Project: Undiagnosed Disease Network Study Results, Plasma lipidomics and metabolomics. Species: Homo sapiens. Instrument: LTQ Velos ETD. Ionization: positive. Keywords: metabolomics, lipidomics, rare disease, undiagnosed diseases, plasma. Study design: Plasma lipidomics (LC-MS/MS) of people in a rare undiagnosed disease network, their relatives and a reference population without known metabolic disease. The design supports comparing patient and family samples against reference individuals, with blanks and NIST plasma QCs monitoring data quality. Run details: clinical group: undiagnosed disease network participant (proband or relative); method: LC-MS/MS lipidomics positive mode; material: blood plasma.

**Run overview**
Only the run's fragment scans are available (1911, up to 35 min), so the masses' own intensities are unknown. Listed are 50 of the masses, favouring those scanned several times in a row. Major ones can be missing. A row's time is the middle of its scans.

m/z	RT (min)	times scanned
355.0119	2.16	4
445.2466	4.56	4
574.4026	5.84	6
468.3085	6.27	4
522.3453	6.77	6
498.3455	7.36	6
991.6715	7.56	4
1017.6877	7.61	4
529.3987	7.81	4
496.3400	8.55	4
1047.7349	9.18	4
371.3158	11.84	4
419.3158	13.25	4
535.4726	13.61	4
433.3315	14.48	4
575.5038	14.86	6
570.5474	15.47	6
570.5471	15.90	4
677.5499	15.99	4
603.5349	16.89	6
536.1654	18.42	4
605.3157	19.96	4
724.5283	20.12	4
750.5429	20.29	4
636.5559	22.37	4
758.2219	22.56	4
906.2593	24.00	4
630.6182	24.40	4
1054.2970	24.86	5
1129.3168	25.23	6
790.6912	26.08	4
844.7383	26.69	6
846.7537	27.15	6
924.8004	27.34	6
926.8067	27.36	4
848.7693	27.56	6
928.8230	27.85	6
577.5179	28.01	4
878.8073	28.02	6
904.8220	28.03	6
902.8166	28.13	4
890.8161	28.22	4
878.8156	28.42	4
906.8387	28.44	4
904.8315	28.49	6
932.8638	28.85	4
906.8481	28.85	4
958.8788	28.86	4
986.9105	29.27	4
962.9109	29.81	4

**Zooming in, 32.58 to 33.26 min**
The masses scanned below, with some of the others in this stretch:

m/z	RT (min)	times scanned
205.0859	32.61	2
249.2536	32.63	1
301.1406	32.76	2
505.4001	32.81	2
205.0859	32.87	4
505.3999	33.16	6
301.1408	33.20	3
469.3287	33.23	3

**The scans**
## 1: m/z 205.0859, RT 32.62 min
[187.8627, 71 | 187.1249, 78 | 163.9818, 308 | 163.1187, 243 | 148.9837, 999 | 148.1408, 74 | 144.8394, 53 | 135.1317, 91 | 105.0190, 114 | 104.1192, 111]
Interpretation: Best ion formula, uncertain: C12H13O3+. A better scan would help confirm this. Some main peaks are unassigned, so the spectrum may be mixed.

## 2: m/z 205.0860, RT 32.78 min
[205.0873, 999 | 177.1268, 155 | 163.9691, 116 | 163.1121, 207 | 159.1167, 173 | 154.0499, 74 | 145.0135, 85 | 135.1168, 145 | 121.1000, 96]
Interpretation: Best ion formula, uncertain: C12H13O3+. A better scan would help confirm this.

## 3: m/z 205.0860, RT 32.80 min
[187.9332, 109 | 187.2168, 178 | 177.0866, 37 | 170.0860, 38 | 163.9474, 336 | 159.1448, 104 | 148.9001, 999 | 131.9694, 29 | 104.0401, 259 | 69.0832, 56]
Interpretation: Best ion formula, uncertain: C12H13O3+. A better scan would help confirm this. Some main peaks are unassigned, so the spectrum may be mixed.

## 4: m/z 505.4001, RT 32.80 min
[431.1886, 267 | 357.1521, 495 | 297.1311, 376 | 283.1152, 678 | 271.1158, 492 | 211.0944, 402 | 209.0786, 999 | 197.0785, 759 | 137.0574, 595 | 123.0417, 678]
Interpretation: Best ion formula, uncertain: C30H53N2O4+. A better scan would help confirm this. Some main peaks are unassigned, so the spectrum may be mixed.

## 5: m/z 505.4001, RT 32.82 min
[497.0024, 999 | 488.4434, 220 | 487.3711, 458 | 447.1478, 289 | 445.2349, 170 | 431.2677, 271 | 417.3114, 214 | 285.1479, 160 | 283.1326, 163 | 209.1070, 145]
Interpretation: Best ion formula, uncertain: C30H53N2O4+. A better scan would help confirm this. Some main peaks are unassigned, so the spectrum may be mixed.

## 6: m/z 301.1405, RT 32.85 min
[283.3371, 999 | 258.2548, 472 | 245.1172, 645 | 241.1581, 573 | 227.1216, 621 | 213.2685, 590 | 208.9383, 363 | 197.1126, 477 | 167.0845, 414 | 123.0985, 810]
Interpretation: Best ion formula, uncertain: C16H22NaO4+. A better scan would help confirm this. Some main peaks are unassigned, so the spectrum may be mixed.

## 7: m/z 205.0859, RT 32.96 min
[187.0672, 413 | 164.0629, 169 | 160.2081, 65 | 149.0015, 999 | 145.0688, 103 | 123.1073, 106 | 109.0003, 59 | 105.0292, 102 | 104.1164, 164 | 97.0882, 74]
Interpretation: Ion formula C12H13O3+; adduct and structure open. A better scan would help confirm this. Some main peaks are unassigned, so the spectrum may be mixed.

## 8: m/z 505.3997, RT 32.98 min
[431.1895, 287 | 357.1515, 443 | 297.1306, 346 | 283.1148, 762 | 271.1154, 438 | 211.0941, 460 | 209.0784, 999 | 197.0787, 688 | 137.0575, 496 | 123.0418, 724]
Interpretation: Best ion formula, uncertain: C30H53N2O4+. A better scan would help confirm this. Some main peaks are unassigned, so the spectrum may be mixed.

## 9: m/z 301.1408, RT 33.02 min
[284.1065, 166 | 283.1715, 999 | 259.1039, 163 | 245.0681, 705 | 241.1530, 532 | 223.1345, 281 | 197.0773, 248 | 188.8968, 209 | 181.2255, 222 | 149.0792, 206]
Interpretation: Best ion formula, uncertain: C16H22NaO4+. A better scan would help confirm this. Some main peaks are unassigned, so the spectrum may be mixed.

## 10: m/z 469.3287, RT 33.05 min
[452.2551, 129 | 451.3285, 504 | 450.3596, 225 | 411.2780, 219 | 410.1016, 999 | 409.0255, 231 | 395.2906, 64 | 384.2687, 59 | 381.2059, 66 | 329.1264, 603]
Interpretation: Best ion formula, uncertain: C28H46NaO4+. Another ion of the same compound would help confirm this.

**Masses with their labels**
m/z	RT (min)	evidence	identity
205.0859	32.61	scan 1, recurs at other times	tentatively C12H13O3+ (the spectrum may be mixed) (perhaps background, or a peak's tail)
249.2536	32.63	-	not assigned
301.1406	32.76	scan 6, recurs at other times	tentatively C16H22NaO4+ (the spectrum may be mixed) (perhaps background, or a peak's tail)
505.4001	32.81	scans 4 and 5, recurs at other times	tentatively C30H53N2O4+ (the spectrum may be mixed) (perhaps background, or a peak's tail)
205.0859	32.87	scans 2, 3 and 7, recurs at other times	tentatively C12H13O3+ (perhaps background, or a peak's tail)
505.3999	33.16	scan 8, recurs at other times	tentatively C30H53N2O4+ (the spectrum may be mixed) (perhaps background, or a peak's tail)
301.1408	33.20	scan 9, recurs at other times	tentatively C16H22NaO4+ (the spectrum may be mixed) (perhaps background, or a peak's tail)
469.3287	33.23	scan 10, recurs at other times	tentatively C28H46NaO4+ (perhaps background, or a peak's tail)